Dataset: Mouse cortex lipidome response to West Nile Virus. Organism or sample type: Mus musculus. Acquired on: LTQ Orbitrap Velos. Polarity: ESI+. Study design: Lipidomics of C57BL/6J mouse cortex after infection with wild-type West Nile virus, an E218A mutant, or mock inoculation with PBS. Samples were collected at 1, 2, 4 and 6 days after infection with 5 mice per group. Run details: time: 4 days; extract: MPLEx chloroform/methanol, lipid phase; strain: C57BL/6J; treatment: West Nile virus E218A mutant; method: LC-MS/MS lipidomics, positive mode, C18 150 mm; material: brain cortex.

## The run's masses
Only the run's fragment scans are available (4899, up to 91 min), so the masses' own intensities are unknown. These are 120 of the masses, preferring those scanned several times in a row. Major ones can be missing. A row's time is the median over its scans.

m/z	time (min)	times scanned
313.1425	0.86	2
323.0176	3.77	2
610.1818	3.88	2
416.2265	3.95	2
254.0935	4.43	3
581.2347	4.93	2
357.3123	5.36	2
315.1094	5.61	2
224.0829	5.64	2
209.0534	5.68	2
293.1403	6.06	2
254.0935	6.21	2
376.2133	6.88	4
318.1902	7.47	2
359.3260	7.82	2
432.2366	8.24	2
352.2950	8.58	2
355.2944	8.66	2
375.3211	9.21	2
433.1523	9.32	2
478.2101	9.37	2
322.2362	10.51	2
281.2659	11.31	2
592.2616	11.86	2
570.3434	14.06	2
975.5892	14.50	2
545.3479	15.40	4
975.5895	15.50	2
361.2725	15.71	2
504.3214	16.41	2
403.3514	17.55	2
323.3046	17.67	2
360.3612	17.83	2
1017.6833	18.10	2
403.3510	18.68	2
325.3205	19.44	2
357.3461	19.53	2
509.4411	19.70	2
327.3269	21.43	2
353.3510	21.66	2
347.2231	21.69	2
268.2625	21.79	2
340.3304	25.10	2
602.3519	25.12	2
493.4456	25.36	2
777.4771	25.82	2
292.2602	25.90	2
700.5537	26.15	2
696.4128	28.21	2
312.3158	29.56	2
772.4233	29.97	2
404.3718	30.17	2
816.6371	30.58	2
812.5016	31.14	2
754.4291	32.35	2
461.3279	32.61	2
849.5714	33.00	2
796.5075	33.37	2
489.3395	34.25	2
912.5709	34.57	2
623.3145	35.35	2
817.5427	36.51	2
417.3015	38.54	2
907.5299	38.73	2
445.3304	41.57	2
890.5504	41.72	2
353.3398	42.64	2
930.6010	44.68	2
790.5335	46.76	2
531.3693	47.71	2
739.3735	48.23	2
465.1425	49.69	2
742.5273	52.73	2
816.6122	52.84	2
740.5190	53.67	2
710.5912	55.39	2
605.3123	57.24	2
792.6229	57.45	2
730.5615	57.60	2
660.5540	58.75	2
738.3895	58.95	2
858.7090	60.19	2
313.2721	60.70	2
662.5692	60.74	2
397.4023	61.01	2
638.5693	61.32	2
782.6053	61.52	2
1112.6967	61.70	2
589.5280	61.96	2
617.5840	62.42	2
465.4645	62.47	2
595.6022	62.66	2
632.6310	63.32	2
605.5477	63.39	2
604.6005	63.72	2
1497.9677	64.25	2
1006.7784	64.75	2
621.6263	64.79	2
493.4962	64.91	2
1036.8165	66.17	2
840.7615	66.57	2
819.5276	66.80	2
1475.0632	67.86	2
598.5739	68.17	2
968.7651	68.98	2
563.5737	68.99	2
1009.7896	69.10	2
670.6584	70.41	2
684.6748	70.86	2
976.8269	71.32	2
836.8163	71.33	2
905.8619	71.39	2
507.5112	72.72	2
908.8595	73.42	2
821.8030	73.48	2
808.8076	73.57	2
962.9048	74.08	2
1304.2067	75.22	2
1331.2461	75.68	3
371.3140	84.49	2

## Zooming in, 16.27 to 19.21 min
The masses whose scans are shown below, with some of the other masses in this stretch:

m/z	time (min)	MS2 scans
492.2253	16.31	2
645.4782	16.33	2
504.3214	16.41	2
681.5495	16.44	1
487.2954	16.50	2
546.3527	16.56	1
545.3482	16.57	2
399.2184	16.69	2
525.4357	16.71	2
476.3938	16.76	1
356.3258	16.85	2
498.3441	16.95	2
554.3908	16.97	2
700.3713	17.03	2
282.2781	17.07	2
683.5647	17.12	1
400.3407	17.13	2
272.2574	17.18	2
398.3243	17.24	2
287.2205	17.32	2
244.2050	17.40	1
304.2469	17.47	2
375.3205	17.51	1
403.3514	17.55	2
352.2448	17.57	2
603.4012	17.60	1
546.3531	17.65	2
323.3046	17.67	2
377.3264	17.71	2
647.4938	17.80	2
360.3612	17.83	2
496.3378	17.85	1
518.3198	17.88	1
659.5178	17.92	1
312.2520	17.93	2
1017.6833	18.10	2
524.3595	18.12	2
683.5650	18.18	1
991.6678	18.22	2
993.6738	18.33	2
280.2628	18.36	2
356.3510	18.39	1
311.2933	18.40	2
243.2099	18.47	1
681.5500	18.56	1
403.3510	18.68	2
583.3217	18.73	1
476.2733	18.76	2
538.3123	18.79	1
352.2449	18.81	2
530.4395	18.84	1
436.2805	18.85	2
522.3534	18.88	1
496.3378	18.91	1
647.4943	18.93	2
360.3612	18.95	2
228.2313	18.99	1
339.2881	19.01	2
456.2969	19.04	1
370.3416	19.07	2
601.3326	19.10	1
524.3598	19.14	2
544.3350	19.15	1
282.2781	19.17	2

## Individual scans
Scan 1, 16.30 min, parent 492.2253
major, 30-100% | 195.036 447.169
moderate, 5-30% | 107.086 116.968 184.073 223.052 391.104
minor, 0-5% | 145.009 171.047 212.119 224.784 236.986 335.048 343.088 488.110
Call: Neutral losses: C2H7N to 447.169. Low-mass fragments fit 107.086 C8H11+. No confident formula. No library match.

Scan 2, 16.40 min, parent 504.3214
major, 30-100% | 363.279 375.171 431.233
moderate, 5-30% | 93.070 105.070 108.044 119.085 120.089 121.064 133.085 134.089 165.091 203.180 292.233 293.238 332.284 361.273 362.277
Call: Ion formula probably C29H47NO4P+. A better scan would help confirm this. (p = 0.71).
Assigned peaks: 93.070 = C7H9+; 105.070 = C8H9+; 119.085 = C9H11+; 121.064 = C8H9O+; 203.180 = C15H23+; 375.171 = C21H28O4P+; 431.233 = C25H36O4P+
Chance of each structure for C29H43O4P [M+NH4]+: CC(C)(C)c1cc2c(c(C(C)(C)C)c1)OP(=O)(O)Oc1c(cc(C(C)(C)C)cc1C(C)(C)C)C2 0.34; not listed 0.66

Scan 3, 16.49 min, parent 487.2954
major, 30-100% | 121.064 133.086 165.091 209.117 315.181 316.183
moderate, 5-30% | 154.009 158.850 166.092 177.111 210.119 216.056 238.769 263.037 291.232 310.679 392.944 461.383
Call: Ion formula probably C29H44O4P+. A better scan would help confirm this.

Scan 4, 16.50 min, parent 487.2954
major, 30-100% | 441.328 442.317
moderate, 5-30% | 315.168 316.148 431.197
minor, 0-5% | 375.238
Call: Ion formula probably C29H44O4P+. A better scan would help confirm this. Much of the strong signal is not assigned to this ion.

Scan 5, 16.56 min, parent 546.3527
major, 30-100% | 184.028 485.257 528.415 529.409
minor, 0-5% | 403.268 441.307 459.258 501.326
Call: Ion formula C28H53NO7P+; adduct and structure open. A better scan would help confirm this. Much of the strong signal is not assigned to this ion.

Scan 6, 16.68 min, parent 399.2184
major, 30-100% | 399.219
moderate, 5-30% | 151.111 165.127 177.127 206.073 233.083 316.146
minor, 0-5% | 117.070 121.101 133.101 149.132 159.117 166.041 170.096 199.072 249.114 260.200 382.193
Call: Tentative formulas, best first: C24H32ClN2O+ 0.74. The first would be C24H31ClN2O as [M+H]+. If C24H32ClN2O+: peaks explained: 382.193 C24H29ClNO+, 316.146 C19H23ClNO+, 260.200 C17H26NO+, 249.114 C14H18ClN2+, 233.083 C13H14ClN2+, 206.073 C12H13ClN+, 177.127 C12H17O+, 170.096 C12H12N+, 166.041 C9H9ClN+, 165.127 C11H17O+, 159.117 C12H15+, 151.111 C10H15O+, 149.132 C11H17+, 133.101 C10H13+, 121.101 C9H13+, 117.070 C9H9+. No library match.

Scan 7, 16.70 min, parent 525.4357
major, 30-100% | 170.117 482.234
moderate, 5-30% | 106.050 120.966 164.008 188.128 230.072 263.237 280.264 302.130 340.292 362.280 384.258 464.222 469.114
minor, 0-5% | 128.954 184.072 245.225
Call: Low-mass fragments fit 170.117 C9H16NO2+, 106.050 C3H8NO3+. No confident formula. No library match.

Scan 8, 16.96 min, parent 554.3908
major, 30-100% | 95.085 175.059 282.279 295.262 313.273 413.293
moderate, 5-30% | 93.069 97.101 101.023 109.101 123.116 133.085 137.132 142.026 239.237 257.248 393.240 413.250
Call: Low-mass fragments fit 137.132 C10H17+, 123.116 C9H15+, 109.101 C8H13+, 101.023 C4H5O3+, 97.101 C7H13+, 95.085 C7H11+, 93.069 C7H9+. No confident formula. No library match.

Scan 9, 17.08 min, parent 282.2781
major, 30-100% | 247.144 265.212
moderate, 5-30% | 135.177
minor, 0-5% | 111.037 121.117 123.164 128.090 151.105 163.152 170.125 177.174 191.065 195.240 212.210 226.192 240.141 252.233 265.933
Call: Ion formula C18H36NO+; adduct and structure open. A better scan would help confirm this. Much of the strong signal is not assigned to this ion.

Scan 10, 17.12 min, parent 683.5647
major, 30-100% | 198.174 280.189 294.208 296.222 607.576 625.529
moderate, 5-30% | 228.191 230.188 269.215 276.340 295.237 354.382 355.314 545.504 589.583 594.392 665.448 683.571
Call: Tentative formulas, best first: C41H76N2NaO4+ 0.28. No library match.

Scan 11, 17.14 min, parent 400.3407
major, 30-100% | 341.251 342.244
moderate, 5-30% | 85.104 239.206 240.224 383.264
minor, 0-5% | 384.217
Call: Ion formula probably C23H46NO4+.

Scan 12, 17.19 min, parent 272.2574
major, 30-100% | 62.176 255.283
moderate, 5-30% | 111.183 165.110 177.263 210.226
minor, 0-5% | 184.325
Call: Ion formula C16H34NO2+; adduct and structure open. Much of the strong signal is not assigned to this ion.

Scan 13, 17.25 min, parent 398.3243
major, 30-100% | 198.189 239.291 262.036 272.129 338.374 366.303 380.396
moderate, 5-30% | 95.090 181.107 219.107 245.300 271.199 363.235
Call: Ion formula probably C23H44NO4+. A better scan would help confirm this.

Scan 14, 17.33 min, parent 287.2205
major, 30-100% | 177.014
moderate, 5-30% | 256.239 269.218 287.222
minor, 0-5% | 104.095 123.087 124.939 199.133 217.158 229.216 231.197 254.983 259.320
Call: Ion formula probably C16H31O4+. Another ion of the same compound would help confirm this. Much of the strong signal is not assigned to this ion.

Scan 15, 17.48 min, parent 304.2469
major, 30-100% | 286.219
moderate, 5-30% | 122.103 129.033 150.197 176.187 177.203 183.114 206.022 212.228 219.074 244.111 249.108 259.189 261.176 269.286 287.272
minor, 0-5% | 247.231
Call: Ion formula probably C16H34NO4+. A better scan would help confirm this. Much of the strong signal is not assigned to this ion.

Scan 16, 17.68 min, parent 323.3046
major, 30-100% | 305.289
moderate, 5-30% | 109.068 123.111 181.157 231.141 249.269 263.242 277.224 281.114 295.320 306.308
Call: Ion formula C20H39N2O+; adduct and structure open. A better scan would help confirm this. Much of the strong signal is not assigned to this ion.

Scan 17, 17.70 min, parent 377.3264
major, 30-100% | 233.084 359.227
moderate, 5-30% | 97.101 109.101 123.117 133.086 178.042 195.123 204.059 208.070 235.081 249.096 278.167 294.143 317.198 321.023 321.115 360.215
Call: Low-mass fragments fit 133.086 C6H13O3+, 123.117 C9H15+, 109.101 C8H13+, 97.101 C7H13+. Commonly read as 133.086 (polyethylene glycol unit), though other structures fit. No confident formula. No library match.

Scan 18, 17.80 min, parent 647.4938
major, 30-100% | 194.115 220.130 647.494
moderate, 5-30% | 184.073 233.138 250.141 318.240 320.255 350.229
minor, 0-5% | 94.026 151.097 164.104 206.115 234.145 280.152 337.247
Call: Ion C36H68N2NaO6+, likely [M+Na]+ of C36H68N2O6; structure open. (p = 0.76).
Assigned peaks: 194.115 = C9H17NNaO2+; 220.130 = C11H19NNaO2+; 233.138 = C11H21O5+; 250.141 = C12H21NNaO3+; 318.240 = C18H33NNaO2+; 320.255 = C18H35NNaO2+; 350.229 = C18H33NNaO4+; 647.494 = C36H68N2NaO6+ precursor

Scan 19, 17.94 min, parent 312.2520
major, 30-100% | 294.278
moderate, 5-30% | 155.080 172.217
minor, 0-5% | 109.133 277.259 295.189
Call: Ion formula C18H34NO3+; adduct and structure open. A better scan would help confirm this. Much of the strong signal is not assigned to this ion.

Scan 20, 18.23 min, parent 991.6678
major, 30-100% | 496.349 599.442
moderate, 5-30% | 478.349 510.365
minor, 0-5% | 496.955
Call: Ion formula C48H101N2O14P2+; adduct and structure open. A better scan would help confirm this. (p = 0.97)

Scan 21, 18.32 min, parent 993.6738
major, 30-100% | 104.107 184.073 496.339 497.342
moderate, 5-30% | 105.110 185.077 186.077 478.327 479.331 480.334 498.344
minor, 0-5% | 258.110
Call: Ion formula probably C48H101N2O14P2+. The selected precursor is its M+2 isotope peak. (p = 0.72)

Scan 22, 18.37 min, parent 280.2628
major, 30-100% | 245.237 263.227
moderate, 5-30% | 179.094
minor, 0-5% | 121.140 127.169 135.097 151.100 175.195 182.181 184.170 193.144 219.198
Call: Ion formula C18H34NO+; adduct and structure open. A better scan would help confirm this.

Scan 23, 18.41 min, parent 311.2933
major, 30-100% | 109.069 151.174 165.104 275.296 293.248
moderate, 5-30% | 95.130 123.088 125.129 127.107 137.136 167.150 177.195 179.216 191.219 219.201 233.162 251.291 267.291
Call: Ion formula C20H39O2+; adduct and structure open. A better scan would help confirm this. Much of the strong signal is not assigned to this ion.

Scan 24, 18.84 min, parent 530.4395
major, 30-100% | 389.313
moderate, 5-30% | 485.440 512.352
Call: Tentative formulas, best first: C30H60NO6+ 0.14. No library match.

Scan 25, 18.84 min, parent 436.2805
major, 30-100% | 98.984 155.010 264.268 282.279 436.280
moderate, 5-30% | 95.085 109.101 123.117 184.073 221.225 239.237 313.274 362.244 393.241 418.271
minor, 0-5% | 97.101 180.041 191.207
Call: A weak lead: LPE O-16:2, C21H42NO6P, [M+H]+. (p = 0.68).
Assigned peaks: 95.085 = C7H11+; 97.101 = C7H13+; 98.984 = H4O4P+; 109.101 = C8H13+; 123.117 = C9H15+; 155.010 = C3H8O5P+; 180.041 = C5H11NO4P+; 184.073 = C5H15NO4P+; 221.225 = C16H29+; 239.237 = C16H31O+; 264.268 = C18H34N+; 282.279 = C18H36NO+; 313.274 = C19H37O3+; 362.244 = C18H37NO4P+; 418.271 = C21H41NO5P+; 436.280 = C21H43NO6P+ precursor

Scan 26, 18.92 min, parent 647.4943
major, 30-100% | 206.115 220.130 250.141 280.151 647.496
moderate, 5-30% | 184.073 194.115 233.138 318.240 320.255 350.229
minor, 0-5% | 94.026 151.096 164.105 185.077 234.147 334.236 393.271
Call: Ion C36H68N2NaO6+, likely [M+Na]+ of C36H68N2O6; structure open. (p = 0.76).
Assigned peaks: 151.096 = C6H15O4+; 194.115 = C9H17NNaO2+; 206.115 = C10H17NNaO2+; 220.130 = C11H19NNaO2+; 233.138 = C11H21O5+; 250.141 = C12H21NNaO3+; 280.151 = C13H23NNaO4+; 318.240 = C18H33NNaO2+; 320.255 = C18H35NNaO2+; 350.229 = C18H33NNaO4+; 647.496 = C36H68N2NaO6+ precursor

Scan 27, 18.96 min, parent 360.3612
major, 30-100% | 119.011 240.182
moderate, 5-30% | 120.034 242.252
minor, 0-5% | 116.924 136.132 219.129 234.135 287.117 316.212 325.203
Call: Ion formula C25H46N+; adduct and structure open. A better scan would help confirm this.

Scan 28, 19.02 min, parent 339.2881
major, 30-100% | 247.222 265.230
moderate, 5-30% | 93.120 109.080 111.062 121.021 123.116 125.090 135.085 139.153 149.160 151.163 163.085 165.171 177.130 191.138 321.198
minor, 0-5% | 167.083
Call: Ion formula probably C21H39O3+. A better scan would help confirm this. Much of the strong signal is not assigned to this ion.

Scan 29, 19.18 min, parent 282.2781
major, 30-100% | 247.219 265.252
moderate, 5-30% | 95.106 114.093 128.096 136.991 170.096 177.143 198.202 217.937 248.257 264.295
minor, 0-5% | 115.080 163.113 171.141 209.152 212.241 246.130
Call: Ion formula probably C18H36NO+.

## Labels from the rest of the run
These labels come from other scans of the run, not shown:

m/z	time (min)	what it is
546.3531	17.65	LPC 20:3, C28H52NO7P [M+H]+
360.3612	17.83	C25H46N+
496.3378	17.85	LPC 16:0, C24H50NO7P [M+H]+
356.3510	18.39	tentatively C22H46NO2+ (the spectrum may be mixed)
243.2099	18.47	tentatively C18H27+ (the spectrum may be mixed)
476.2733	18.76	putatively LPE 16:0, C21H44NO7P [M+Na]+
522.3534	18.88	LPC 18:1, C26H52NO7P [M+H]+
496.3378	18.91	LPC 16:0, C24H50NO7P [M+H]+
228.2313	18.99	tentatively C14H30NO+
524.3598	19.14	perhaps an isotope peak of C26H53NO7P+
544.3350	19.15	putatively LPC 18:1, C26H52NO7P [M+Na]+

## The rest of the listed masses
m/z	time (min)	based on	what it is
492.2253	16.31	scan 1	unknown
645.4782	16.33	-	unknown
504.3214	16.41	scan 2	tentatively C29H47NO4P+
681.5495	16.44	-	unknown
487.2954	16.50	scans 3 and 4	tentatively C29H44O4P+
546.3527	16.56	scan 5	probably C28H53NO7P+ (the spectrum may be mixed)
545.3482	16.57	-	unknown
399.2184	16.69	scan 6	unknown
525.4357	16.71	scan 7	unknown
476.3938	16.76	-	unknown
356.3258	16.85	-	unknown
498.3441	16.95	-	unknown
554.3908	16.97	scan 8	unknown
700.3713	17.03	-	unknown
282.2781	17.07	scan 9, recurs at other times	probably C18H36NO+ (the spectrum may be mixed) (perhaps background, or a peak's tail)
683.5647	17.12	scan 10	unknown
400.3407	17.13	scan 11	tentatively C23H46NO4+
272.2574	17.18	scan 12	probably C16H34NO2+ (the spectrum may be mixed)
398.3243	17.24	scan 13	tentatively C23H44NO4+
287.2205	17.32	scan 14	tentatively C16H31O4+ (the spectrum may be mixed)
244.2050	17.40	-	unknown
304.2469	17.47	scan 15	tentatively C16H34NO4+ (the spectrum may be mixed)
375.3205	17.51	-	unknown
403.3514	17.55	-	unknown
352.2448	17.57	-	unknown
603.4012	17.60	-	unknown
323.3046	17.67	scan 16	probably C20H39N2O+ (the spectrum may be mixed)
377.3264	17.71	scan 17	unknown
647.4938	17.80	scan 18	probably C36H68N2O6 [M+Na]+
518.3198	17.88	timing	probably [M+Na]+ of the molecule that gives 496.3378 (LPC 16:0)
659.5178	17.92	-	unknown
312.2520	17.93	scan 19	probably C18H34NO3+ (the spectrum may be mixed)
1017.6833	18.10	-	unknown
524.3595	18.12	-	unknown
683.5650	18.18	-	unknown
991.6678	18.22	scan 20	probably C48H101N2O14P2+
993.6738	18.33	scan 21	perhaps an isotope peak of C48H101N2O14P2+
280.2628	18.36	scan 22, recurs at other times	probably C18H34NO+ (perhaps background, or a peak's tail)
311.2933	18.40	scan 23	probably C20H39O2+ (the spectrum may be mixed)
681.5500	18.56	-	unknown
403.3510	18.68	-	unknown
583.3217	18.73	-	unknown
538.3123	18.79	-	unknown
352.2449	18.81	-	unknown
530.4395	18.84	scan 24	unknown
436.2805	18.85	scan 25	tentatively LPE O-16:2, C21H42NO6P [M+H]+
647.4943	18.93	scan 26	probably C36H68N2O6 [M+Na]+
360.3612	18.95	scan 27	probably C25H46N+
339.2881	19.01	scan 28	tentatively C21H39O3+ (the spectrum may be mixed)
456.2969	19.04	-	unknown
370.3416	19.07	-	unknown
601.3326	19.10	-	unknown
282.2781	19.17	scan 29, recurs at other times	tentatively C18H36NO+ (perhaps background, or a peak's tail)

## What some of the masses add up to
- At 17.85 min, 2 masses probably come from one molecule, LPC 16:0 (C24H50NO7P): 496.3378 [M+H]+ and 518.3198 [M+Na]+.